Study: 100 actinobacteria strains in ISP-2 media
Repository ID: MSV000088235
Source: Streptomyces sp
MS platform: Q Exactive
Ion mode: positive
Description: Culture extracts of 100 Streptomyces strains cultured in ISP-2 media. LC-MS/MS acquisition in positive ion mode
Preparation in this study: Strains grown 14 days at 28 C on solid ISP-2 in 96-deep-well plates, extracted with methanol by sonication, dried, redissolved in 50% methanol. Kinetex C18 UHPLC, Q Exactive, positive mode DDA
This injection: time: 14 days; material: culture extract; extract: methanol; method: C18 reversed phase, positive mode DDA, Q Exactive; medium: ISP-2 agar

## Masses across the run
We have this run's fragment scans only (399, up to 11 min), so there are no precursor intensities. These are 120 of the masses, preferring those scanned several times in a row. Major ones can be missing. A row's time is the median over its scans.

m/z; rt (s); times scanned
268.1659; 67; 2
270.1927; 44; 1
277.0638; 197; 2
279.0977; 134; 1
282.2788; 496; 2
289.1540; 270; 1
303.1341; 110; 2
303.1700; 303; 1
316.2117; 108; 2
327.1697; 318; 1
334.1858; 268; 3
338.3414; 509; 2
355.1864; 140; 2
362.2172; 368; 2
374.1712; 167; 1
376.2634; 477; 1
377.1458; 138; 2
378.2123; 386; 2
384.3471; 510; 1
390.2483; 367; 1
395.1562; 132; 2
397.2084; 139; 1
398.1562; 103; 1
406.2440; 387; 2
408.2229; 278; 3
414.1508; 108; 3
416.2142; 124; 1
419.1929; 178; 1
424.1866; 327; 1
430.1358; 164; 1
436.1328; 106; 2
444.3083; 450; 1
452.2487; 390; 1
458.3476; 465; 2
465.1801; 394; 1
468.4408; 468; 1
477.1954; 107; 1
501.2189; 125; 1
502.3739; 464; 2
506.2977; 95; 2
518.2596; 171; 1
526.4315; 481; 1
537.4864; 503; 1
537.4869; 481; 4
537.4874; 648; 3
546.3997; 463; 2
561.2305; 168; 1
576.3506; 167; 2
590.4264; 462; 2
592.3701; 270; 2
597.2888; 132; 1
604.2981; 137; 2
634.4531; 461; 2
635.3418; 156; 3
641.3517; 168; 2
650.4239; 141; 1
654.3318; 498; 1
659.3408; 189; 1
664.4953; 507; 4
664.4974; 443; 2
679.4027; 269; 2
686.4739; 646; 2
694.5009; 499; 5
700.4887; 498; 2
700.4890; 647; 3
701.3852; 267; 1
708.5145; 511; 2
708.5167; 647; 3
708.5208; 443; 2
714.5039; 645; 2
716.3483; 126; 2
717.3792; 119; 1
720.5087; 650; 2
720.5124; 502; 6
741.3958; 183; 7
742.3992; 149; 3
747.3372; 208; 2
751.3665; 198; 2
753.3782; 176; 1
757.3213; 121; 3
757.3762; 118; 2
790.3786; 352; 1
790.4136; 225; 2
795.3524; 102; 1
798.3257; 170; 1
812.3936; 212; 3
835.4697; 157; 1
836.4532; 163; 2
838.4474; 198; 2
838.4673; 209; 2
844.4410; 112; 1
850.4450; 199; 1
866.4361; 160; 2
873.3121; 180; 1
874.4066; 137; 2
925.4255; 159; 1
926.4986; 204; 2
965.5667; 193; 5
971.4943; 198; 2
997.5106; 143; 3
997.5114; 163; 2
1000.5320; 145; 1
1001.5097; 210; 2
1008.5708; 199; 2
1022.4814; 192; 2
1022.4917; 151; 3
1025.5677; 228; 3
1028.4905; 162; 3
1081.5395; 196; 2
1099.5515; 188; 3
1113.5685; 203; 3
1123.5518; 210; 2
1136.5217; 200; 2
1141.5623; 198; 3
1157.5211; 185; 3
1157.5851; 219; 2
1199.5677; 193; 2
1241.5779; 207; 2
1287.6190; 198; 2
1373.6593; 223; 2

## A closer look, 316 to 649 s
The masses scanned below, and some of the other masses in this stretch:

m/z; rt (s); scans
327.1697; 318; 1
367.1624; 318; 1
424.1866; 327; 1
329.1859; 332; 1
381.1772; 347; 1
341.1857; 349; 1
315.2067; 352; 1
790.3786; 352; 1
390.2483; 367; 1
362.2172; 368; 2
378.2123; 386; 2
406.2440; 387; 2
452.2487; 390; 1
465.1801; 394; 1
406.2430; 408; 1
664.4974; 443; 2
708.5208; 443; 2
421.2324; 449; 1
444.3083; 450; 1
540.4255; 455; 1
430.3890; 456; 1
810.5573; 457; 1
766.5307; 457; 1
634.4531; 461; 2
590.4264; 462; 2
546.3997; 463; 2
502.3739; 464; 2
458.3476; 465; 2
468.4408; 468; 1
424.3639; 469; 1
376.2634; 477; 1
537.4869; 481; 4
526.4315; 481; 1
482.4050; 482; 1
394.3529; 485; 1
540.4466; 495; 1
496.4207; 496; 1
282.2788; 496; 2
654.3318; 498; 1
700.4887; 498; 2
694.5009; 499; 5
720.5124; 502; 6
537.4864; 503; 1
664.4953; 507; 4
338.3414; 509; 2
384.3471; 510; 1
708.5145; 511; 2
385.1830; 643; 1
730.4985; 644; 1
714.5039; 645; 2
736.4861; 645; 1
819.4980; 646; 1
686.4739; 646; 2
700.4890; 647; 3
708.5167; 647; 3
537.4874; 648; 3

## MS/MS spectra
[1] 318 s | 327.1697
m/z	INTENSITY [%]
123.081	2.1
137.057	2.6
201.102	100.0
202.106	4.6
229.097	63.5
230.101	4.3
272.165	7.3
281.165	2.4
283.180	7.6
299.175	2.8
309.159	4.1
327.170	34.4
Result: Tentative composition C19H23N2O3+. Confidence 0.66.
Peak formulas, by exact mass:
  m/z 201.102 C12H13N2O+
  m/z 229.097 C13H13N2O2+ (C6H10O lost)
  m/z 272.165 C17H22NO2+ (C2HNO lost)
  m/z 283.180 C18H23N2O+ (CO2 lost)
  m/z 309.159 C19H21N2O2+ (H2O lost)
  m/z 327.170 C19H23N2O3+ (precursor)

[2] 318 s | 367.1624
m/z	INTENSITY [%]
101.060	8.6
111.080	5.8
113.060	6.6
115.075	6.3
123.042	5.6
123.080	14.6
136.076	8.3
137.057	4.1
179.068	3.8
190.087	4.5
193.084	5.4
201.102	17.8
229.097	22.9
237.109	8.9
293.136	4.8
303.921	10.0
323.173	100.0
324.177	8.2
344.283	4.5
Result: Neutral losses: CO2 to 323.173. Fragments with one fitting formula: 136.076 C8H10NO+, 101.060 C5H9O2+. No confident formula. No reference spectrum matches.

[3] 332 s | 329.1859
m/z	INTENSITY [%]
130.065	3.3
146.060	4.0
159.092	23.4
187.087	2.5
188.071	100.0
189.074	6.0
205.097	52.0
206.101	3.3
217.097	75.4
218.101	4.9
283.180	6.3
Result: Likely formula C19H24N2O3 ([M+H]+, ion C19H25N2O3+). Confidence 0.86.
Peak formulas, by exact mass:
  m/z 159.092 C10H11N2+
  m/z 188.071 C11H10NO2+
  m/z 205.097 C11H13N2O2+
  m/z 217.097 C12H13N2O2+
  m/z 283.180 C18H23N2O+ (CH2O2 lost)

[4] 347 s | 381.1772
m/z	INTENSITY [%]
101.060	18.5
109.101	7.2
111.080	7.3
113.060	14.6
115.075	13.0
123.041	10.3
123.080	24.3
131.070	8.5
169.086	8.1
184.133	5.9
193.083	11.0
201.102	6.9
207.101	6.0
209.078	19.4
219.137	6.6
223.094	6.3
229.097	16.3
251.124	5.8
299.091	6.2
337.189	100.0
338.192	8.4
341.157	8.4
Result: Neutral losses: CO2 to 337.189. Fragments with one fitting formula: 131.070 C6H11O3+, 115.075 C6H11O2+, 109.101 C8H13+, 101.060 C5H9O2+. No confident formula. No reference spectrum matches.

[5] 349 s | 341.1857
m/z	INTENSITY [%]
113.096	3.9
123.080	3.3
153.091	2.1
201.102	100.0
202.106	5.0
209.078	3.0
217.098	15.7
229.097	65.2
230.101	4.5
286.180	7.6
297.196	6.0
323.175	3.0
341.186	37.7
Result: Tentative composition C20H25N2O3+. Confidence 0.63.
Peak formulas, by exact mass:
  m/z 201.102 C12H13N2O+
  m/z 217.098 C12H13N2O2+
  m/z 229.097 C13H13N2O2+
  m/z 286.180 C18H24NO2+ (C2HNO lost)
  m/z 297.196 C19H25N2O+ (CO2 lost)
  m/z 341.186 C20H25N2O3+ (precursor)

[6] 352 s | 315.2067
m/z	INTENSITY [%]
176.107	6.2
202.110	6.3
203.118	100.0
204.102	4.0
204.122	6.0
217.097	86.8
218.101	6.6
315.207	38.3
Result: Tentative composition C19H27N2O2+. Confidence 0.83.
Peak formulas, by exact mass:
  m/z 176.107 C11H14NO+
  m/z 203.118 C12H15N2O+
  m/z 204.102 C12H14NO2+
  m/z 217.097 C12H13N2O2+ (C7H14 lost)
  m/z 315.207 C19H27N2O2+ (precursor)

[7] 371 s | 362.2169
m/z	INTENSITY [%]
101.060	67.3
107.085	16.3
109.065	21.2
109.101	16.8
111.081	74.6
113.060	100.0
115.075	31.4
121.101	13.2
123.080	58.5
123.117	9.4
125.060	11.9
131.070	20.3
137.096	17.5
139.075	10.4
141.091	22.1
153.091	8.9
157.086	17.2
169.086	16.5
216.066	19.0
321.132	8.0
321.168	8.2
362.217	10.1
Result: Likely formula C17H28O7 ([M+NH4]+, ion C17H32NO7+). Confidence 0.76.
Peak formulas, by exact mass:
  m/z 101.060 C5H9O2+
  m/z 107.085 C8H11+
  m/z 109.065 C7H9O+
  m/z 109.101 C8H13+
  m/z 111.081 C7H11O+
  m/z 113.060 C6H9O2+
  m/z 115.075 C6H11O2+
  m/z 121.101 C9H13+
  m/z 123.080 C8H11O+
  m/z 123.117 C9H15+
  m/z 125.060 C7H9O2+
  m/z 131.070 C6H11O3+
  m/z 137.096 C9H13O+
  m/z 139.075 C8H11O2+
  m/z 141.091 C8H13O2+
  m/z 153.091 C9H13O2+
  m/z 157.086 C8H13O3+
  m/z 169.086 C9H13O3+
  m/z 362.217 C17H32NO7+ (precursor)

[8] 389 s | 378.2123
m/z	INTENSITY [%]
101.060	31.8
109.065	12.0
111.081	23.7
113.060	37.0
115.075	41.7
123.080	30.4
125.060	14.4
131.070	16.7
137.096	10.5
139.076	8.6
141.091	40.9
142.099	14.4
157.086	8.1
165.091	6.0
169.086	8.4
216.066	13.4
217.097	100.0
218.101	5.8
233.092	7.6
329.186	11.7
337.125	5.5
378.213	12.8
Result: Tentative composition C17H32NO8+. Confidence 0.58.
Peak formulas, by exact mass:
  m/z 101.060 C5H9O2+
  m/z 109.065 C7H9O+
  m/z 111.081 C7H11O+
  m/z 113.060 C6H9O2+
  m/z 115.075 C6H11O2+
  m/z 123.080 C8H11O+
  m/z 125.060 C7H9O2+
  m/z 131.070 C6H11O3+
  m/z 137.096 C9H13O+
  m/z 139.076 C8H11O2+
  m/z 141.091 C8H13O2+
  m/z 157.086 C8H13O3+
  m/z 165.091 C10H13O2+
  m/z 169.086 C9H13O3+
  m/z 378.213 C17H32NO8+ (precursor)

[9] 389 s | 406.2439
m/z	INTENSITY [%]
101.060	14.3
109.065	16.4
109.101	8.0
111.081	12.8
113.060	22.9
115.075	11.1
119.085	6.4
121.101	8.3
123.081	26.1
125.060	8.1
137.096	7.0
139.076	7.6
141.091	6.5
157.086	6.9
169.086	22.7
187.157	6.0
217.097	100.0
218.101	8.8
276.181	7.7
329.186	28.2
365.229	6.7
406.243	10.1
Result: Fragments with one fitting formula: 157.086 C8H13O3+, 137.096 C9H13O+, 125.060 C7H9O2+, 123.081 C8H11O+, 121.101 C9H13+, 119.085 C9H11+, 113.060 C6H9O2+, 111.081 C7H11O+, 109.101 C8H13+, 109.065 C7H9O+, 101.060 C5H9O2+. No confident formula. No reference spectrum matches.

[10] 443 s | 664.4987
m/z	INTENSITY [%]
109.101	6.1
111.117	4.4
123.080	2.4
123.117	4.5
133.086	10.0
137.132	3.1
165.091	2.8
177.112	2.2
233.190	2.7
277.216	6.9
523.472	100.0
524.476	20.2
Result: Fragments with one fitting formula: 133.086 C6H13O3+, 109.101 C8H13+. No confident formula. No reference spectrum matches.

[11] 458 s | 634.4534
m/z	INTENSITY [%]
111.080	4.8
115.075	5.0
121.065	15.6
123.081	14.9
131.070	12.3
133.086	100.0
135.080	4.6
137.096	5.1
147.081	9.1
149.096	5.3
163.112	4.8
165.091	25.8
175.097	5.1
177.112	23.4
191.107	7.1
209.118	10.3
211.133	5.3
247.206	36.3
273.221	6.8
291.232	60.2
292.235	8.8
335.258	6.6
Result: Tentatively Nonoxynol-9, CCCCCCCCCc1ccc(OCCOCCOCCOCCOCCOCCOCCOCCOCCO)cc1 (C33H60O10, [M+NH4]+). Confidence 0.64.
Ranked candidates for C33H60O10 [M+NH4]+:
  Nonoxynol-9, CCCCCCCCCc1ccc(OCCOCCOCCOCCOCCOCCOCCOCCOCCO)cc1: 64%
  CCC(C)CC(C)(CC)c1ccc(OCCOCCOCCOCCOCCOCCOCCOCCOCCO)cc1: 6%
  CCC(C)CCC(CC)c1ccc(OCCOCCOCCOCCOCCOCCOCCOCCOCCO)cc1: 5%
  CCCCCCC(C)(C)c1ccc(OCCOCCOCCOCCOCCOCCOCCOCCOCCO)cc1: 4%
  none of these: 21%
Peak formulas, by exact mass:
  m/z 111.080 C7H11O+
  m/z 115.075 C6H11O2+
  m/z 121.065 C8H9O+
  m/z 123.081 C8H11O+
  m/z 131.070 C6H11O3+
  m/z 133.086 C6H13O3+
  m/z 135.080 C9H11O+
  m/z 137.096 C9H13O+
  m/z 147.081 C10H11O+
  m/z 149.096 C10H13O+
  m/z 163.112 C11H15O+
  m/z 165.091 C10H13O2+
  m/z 175.097 C8H15O4+
  m/z 177.112 C8H17O4+
  m/z 191.107 C12H15O2+
  m/z 209.118 C12H17O3+
  m/z 211.133 C12H19O3+
  m/z 247.206 C17H27O+
  m/z 273.221 C19H29O+
  m/z 291.232 C19H31O2+
  m/z 335.258 C21H35O3+

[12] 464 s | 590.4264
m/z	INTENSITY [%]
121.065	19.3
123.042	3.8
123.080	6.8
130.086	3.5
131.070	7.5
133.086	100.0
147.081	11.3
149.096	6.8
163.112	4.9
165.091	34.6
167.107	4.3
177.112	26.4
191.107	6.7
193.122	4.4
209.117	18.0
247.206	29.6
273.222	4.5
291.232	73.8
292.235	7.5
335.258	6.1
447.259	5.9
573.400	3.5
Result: [M+NH4]+ of C31H56O9; a weak lead is CCCCCCCCCc1ccc(OCCOCCOCCOCCOCCOCCOCCOCCO)cc1 or something close to it. Confidence 0.52.
Ranked candidates for C31H56O9 [M+NH4]+:
  CCCCCCCCCc1ccc(OCCOCCOCCOCCOCCOCCOCCOCCO)cc1: 32%
  CCCCCCC(C)(C)c1ccc(OCCOCCOCCOCCOCCOCCOCCOCCO)cc1: 6%
  CCC(C)CCC(CC)c1ccc(OCCOCCOCCOCCOCCOCCOCCOCCO)cc1: 4%
  CCCCC(CCCC)c1ccc(OCCOCCOCCOCCOCCOCCOCCOCCO)cc1: 4%
  CCCCCC(C)(CC)c1ccc(OCCOCCOCCOCCOCCOCCOCCOCCO)cc1: 3%
  none of these: 51%
Peak formulas, by exact mass:
  m/z 121.065 C8H9O+
  m/z 123.080 C8H11O+
  m/z 131.070 C6H11O3+
  m/z 147.081 C10H11O+
  m/z 149.096 C10H13O+
  m/z 163.112 C11H15O+
  m/z 165.091 C10H13O2+
  m/z 167.107 C10H15O2+
  m/z 191.107 C12H15O2+
  m/z 193.122 C12H17O2+
  m/z 209.117 C12H17O3+
  m/z 247.206 C17H27O+
  m/z 273.222 C19H29O+
  m/z 291.232 C19H31O2+
  m/z 447.259 C22H39O9+

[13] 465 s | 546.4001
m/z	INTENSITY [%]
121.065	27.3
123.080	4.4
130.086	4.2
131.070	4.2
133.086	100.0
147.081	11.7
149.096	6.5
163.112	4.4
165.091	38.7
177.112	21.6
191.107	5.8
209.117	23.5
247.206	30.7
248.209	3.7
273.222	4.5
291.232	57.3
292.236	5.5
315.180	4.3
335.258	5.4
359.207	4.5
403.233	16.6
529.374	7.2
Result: [M+NH4]+ of C29H52O8; a weak lead is CCCCCCCCCc1ccc(OCCOCCOCCOCCOCCOCCOCCO)cc1 or something close to it. Confidence 0.51.
Ranked candidates for C29H52O8 [M+NH4]+:
  CCCCCCCCCc1ccc(OCCOCCOCCOCCOCCOCCOCCO)cc1: 21%
  CCCCCCC(C)(C)c1ccc(OCCOCCOCCOCCOCCOCCOCCO)cc1: 17%
  none of these: 62%
Peak formulas, by exact mass:
  m/z 121.065 C8H9O+
  m/z 123.080 C8H11O+
  m/z 131.070 C6H11O3+
  m/z 147.081 C10H11O+
  m/z 149.096 C10H13O+
  m/z 163.112 C11H15O+
  m/z 165.091 C10H13O2+
  m/z 191.107 C12H15O2+
  m/z 209.117 C12H17O3+
  m/z 247.206 C17H27O+
  m/z 273.222 C19H29O+
  m/z 291.232 C19H31O2+
  m/z 315.180 C16H27O6+
  m/z 359.207 C18H31O7+
  m/z 403.233 C20H35O8+
  m/z 529.374 C29H53O8+ (NH3 lost)

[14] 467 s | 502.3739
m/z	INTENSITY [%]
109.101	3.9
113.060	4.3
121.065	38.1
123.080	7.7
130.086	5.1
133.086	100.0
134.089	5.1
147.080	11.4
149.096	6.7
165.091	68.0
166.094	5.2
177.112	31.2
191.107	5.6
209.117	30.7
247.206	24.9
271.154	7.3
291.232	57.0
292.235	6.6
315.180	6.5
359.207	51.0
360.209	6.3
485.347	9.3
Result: [M+NH4]+ of C27H48O7; a weak lead is CCCCCCCCCc1ccc(OCCOCCOCCOCCOCCOCCO)cc1 or something close to it. Confidence 0.51.
Ranked candidates for C27H48O7 [M+NH4]+:
  CCCCCCCCCc1ccc(OCCOCCOCCOCCOCCOCCO)cc1: 37%
  CCCCCCC(C)(C)c1ccc(OCCOCCOCCOCCOCCOCCO)cc1: 29%
  CCC(C)CCC(CC)c1ccc(OCCOCCOCCOCCOCCOCCO)cc1: 4%
  none of these: 30%
Peak formulas, by exact mass:
  m/z 113.060 C6H9O2+
  m/z 121.065 C8H9O+
  m/z 123.080 C8H11O+
  m/z 147.080 C10H11O+
  m/z 149.096 C10H13O+
  m/z 165.091 C10H13O2+
  m/z 191.107 C12H15O2+
  m/z 209.117 C12H17O3+
  m/z 247.206 C17H27O+
  m/z 271.154 C14H23O5+
  m/z 315.180 C16H27O6+
  m/z 359.207 C18H31O7+
  m/z 485.347 C27H49O7+ (NH3 lost)

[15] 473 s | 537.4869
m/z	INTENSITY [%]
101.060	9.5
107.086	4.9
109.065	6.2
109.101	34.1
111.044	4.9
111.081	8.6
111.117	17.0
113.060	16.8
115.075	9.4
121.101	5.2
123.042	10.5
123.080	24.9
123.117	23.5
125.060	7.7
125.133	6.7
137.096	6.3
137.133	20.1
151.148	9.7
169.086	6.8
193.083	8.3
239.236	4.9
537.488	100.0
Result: Candidate ion formulas, none certain: C34H65O4+ 0.77. Assuming C34H65O4+: peaks explained: 239.236 C16H31O+, 169.086 C9H13O3+, 151.148 C11H19+, 137.133 C10H17+, 137.096 C9H13O+, 125.133 C9H17+, 125.060 C7H9O2+, 123.117 C9H15+, 123.080 C8H11O+, 121.101 C9H13+, 115.075 C6H11O2+, 113.060 C6H9O2+, 111.117 C8H15+, 111.081 C7H11O+, 111.044 C6H7O2+, 109.101 C8H13+, 109.065 C7H9O+, 107.086 C8H11+, 101.060 C5H9O2+. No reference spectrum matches.

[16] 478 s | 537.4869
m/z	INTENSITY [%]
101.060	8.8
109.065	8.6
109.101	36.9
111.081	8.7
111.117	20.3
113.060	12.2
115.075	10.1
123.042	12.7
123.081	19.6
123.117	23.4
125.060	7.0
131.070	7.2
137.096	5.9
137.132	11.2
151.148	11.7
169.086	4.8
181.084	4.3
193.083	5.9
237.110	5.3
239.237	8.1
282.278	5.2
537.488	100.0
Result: Candidate ion formulas, none certain: C34H65O4+ 0.63. Assuming C34H65O4+: assigned product ions: 239.237 C16H31O+, 169.086 C9H13O3+, 151.148 C11H19+, 137.132 C10H17+, 137.096 C9H13O+, 131.070 C6H11O3+, 125.060 C7H9O2+, 123.117 C9H15+, 123.081 C8H11O+, 115.075 C6H11O2+, 113.060 C6H9O2+, 111.117 C8H15+, 111.081 C7H11O+, 109.101 C8H13+, 109.065 C7H9O+, 101.060 C5H9O2+. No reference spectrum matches.

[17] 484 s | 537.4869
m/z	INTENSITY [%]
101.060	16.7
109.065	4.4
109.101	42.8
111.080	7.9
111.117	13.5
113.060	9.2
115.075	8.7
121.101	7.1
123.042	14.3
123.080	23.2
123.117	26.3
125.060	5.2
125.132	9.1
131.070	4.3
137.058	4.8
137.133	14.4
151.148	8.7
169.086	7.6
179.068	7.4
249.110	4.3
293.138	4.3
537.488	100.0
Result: Candidate ion formulas, none certain: C34H65O4+ 0.63. Assuming C34H65O4+: assigned product ions: 169.086 C9H13O3+, 151.148 C11H19+, 137.133 C10H17+, 131.070 C6H11O3+, 125.132 C9H17+, 125.060 C7H9O2+, 123.117 C9H15+, 123.080 C8H11O+, 121.101 C9H13+, 115.075 C6H11O2+, 113.060 C6H9O2+, 111.117 C8H15+, 111.080 C7H11O+, 109.101 C8H13+, 109.065 C7H9O+, 101.060 C5H9O2+. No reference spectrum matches.

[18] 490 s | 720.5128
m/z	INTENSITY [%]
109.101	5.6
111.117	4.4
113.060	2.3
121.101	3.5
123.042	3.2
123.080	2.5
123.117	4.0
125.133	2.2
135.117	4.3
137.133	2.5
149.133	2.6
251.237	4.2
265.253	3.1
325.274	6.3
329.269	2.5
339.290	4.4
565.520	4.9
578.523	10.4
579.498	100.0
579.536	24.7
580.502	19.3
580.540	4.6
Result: Tentative composition C38H75NO9P+. Confidence 0.58.
Peak formulas, by exact mass:
  m/z 109.101 C8H13+
  m/z 111.117 C8H15+
  m/z 135.117 C10H15+
  m/z 251.237 C17H31O+
  m/z 325.274 C20H37O3+
  m/z 339.290 C21H39O3+
  m/z 565.520 C36H69O4+
  m/z 579.498 C36H67O5+
  m/z 579.536 C37H71O4+

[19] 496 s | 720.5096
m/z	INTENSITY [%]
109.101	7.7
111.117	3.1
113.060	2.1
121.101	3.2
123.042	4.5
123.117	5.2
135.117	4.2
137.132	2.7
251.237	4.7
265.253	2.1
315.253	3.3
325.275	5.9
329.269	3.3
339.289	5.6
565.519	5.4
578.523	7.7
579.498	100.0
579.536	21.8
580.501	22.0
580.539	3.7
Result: Fragments with one fitting formula: 123.117 C9H15+, 109.101 C8H13+. No confident formula. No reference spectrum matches.

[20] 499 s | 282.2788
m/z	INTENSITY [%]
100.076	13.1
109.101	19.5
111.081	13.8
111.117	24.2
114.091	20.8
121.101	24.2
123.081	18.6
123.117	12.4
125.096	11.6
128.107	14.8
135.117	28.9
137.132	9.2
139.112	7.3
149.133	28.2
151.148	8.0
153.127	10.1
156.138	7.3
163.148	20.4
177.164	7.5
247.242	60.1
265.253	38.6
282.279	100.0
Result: A weak lead: FA 18:1 amide, C18H35NO, [M+H]+. Confidence 0.52.
Peak formulas, by exact mass:
  m/z 100.076 C5H10NO+
  m/z 109.101 C8H13+
  m/z 111.081 C7H11O+
  m/z 111.117 C8H15+
  m/z 114.091 C6H12NO+
  m/z 121.101 C9H13+
  m/z 123.081 C8H11O+
  m/z 123.117 C9H15+
  m/z 125.096 C8H13O+
  m/z 128.107 C7H14NO+
  m/z 135.117 C10H15+
  m/z 137.132 C10H17+
  m/z 139.112 C9H15O+
  m/z 149.133 C11H17+
  m/z 151.148 C11H19+
  m/z 153.127 C10H17O+
  m/z 156.138 C9H18NO+
  m/z 247.242 C18H31+ (H2O + NH3 lost)
  m/z 265.253 C18H33O+ (NH3 lost)
  m/z 282.279 C18H36NO+ (precursor)

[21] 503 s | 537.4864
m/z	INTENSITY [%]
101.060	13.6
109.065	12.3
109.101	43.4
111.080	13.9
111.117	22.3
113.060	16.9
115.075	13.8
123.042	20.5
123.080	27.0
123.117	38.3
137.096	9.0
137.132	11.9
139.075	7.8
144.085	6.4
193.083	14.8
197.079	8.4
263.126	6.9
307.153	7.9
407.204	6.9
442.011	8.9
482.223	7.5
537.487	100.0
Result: Fragments with one fitting formula: 137.132 C10H17+, 123.117 C9H15+, 111.117 C8H15+, 109.101 C8H13+. Candidate ion formulas, none certain: C34H65O4+ 0.25. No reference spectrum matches.

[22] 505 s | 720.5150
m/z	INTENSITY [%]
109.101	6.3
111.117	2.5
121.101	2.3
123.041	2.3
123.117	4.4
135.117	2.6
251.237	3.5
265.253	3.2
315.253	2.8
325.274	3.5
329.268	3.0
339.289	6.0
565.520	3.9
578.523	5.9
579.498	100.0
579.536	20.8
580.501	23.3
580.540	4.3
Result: Tentative composition C38H75NO9P+. Confidence 0.58.
Peak formulas, by exact mass:
  m/z 109.101 C8H13+
  m/z 123.117 C9H15+
  m/z 339.289 C21H39O3+
  m/z 579.498 C36H67O5+
  m/z 579.536 C37H71O4+

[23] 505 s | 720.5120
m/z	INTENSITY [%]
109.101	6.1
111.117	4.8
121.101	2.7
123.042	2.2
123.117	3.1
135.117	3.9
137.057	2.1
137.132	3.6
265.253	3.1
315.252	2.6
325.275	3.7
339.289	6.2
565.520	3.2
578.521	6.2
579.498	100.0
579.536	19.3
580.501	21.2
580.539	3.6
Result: Tentative composition C38H75NO9P+. Confidence 0.58.
Peak formulas, by exact mass:
  m/z 109.101 C8H13+
  m/z 111.117 C8H15+
  m/z 339.289 C21H39O3+
  m/z 579.498 C36H67O5+
  m/z 579.536 C37H71O4+

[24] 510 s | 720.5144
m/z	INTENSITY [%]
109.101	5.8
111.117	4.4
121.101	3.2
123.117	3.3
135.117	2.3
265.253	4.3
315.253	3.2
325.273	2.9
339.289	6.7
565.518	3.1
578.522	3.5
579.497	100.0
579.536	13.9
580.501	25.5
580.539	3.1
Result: Tentative composition C38H75NO9P+. Confidence 0.58.
Peak formulas, by exact mass:
  m/z 109.101 C8H13+
  m/z 111.117 C8H15+
  m/z 265.253 C18H33O+
  m/z 339.289 C21H39O3+
  m/z 579.497 C36H67O5+
  m/z 579.536 C37H71O4+

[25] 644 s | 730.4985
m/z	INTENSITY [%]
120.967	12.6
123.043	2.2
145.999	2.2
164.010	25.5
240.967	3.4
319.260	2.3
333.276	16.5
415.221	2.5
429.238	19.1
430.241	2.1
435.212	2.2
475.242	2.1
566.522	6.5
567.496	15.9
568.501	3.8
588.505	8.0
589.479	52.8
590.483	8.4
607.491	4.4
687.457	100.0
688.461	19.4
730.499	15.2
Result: Likely the lipid PE 32:0;O (C37H74NO9P, [M+Na]+). Confidence 0.88.
Peak formulas, by exact mass:
  m/z 333.276 C20H38NaO2+
  m/z 429.238 C20H39NaO6P+
  m/z 589.479 C35H66NaO5+
  m/z 607.491 C35H68NaO6+
  m/z 687.457 C35H69NaO9P+ (C2H5N lost)
  m/z 730.499 C37H74NNaO9P+ (precursor)

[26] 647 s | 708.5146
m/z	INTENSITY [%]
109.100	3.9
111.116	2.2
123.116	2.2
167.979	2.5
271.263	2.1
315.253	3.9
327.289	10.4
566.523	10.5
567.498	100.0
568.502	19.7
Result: Elutes with scan 25, and the two masses fit one molecule, C37H74NO9P, as [M+Na]+ there and [M+H]+ here. That would make the ion C37H75NO9P+.
Peak formulas, by exact mass:
  m/z 327.289 C20H39O3+
  m/z 567.498 C35H67O5+

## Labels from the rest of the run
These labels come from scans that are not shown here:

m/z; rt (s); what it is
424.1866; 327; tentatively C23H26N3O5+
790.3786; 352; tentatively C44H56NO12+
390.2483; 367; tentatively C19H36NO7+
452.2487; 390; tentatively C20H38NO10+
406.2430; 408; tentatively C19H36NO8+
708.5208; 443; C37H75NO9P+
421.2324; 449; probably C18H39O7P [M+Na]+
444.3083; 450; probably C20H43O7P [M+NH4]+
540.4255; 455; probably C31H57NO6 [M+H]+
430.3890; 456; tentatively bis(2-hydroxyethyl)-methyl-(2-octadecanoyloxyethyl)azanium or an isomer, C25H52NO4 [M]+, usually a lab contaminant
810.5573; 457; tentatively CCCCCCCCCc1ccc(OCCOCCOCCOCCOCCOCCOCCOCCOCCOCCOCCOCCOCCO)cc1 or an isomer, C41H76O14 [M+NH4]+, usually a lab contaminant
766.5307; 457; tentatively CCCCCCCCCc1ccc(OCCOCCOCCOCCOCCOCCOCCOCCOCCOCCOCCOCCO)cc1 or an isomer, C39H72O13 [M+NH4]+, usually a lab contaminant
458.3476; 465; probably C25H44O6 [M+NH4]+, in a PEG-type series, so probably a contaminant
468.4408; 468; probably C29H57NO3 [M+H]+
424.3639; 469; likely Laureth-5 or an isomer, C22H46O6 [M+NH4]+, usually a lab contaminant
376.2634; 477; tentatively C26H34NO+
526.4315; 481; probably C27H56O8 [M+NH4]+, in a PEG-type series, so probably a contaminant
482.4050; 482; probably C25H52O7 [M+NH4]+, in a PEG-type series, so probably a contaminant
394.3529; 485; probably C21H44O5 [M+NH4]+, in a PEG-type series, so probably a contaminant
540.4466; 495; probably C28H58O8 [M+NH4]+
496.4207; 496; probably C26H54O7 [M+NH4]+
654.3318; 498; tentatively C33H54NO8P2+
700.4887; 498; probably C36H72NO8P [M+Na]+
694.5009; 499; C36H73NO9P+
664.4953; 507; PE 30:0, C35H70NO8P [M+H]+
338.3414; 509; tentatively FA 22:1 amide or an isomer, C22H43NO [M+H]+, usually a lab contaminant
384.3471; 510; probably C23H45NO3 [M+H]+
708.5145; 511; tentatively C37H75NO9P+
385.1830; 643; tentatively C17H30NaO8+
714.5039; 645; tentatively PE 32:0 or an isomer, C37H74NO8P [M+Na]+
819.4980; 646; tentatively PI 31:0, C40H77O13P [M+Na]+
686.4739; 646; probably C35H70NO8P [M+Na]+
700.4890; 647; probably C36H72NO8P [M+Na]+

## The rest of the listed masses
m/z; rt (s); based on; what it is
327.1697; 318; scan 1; tentatively C19H23N2O3+
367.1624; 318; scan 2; unknown
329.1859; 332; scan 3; probably C19H24N2O3 [M+H]+
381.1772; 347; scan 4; unknown
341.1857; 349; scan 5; tentatively C20H25N2O3+
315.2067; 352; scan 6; tentatively C19H27N2O2+
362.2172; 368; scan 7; probably C17H28O7 [M+NH4]+
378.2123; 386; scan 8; tentatively C17H32NO8+
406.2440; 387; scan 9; unknown
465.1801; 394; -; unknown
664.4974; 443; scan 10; unknown
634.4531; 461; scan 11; tentatively Nonoxynol-9, C33H60O10 [M+NH4]+, usually a lab contaminant
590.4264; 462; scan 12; tentatively CCCCCCCCCc1ccc(OCCOCCOCCOCCOCCOCCOCCOCCO)cc1 or an isomer, C31H56O9 [M+NH4]+, usually a lab contaminant
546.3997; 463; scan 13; tentatively CCCCCCCCCc1ccc(OCCOCCOCCOCCOCCOCCOCCO)cc1 or an isomer, C29H52O8 [M+NH4]+, usually a lab contaminant
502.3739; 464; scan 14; tentatively CCCCCCCCCc1ccc(OCCOCCOCCOCCOCCOCCO)cc1 or an isomer, C27H48O7 [M+NH4]+, usually a lab contaminant
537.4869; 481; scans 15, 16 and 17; unknown
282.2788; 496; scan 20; tentatively FA 18:1 amide, C18H35NO [M+H]+, usually a lab contaminant
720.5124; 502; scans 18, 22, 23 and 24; tentatively C38H75NO9P+
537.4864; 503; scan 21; unknown
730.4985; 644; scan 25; likely PE 32:0;O, C37H74NO9P [M+Na]+
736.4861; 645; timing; probably [M+2Na-H]+ of the molecule that gives 714.5039 (tentatively PE 32:0 or an isomer)
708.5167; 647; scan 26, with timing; probably [M+H]+ of the molecule that gives 730.4985 (likely PE 32:0;O)
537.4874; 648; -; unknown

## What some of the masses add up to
- At 644 s, 2 masses probably come from one molecule, likely PE 32:0;O (C37H74NO9P): 730.4985 [M+Na]+ and 708.5167 [M+H]+.
- At 645 s, 2 masses probably come from one molecule, tentatively PE 32:0 or an isomer (C37H74NO8P): 714.5039 [M+Na]+ and 736.4861 [M+2Na-H]+.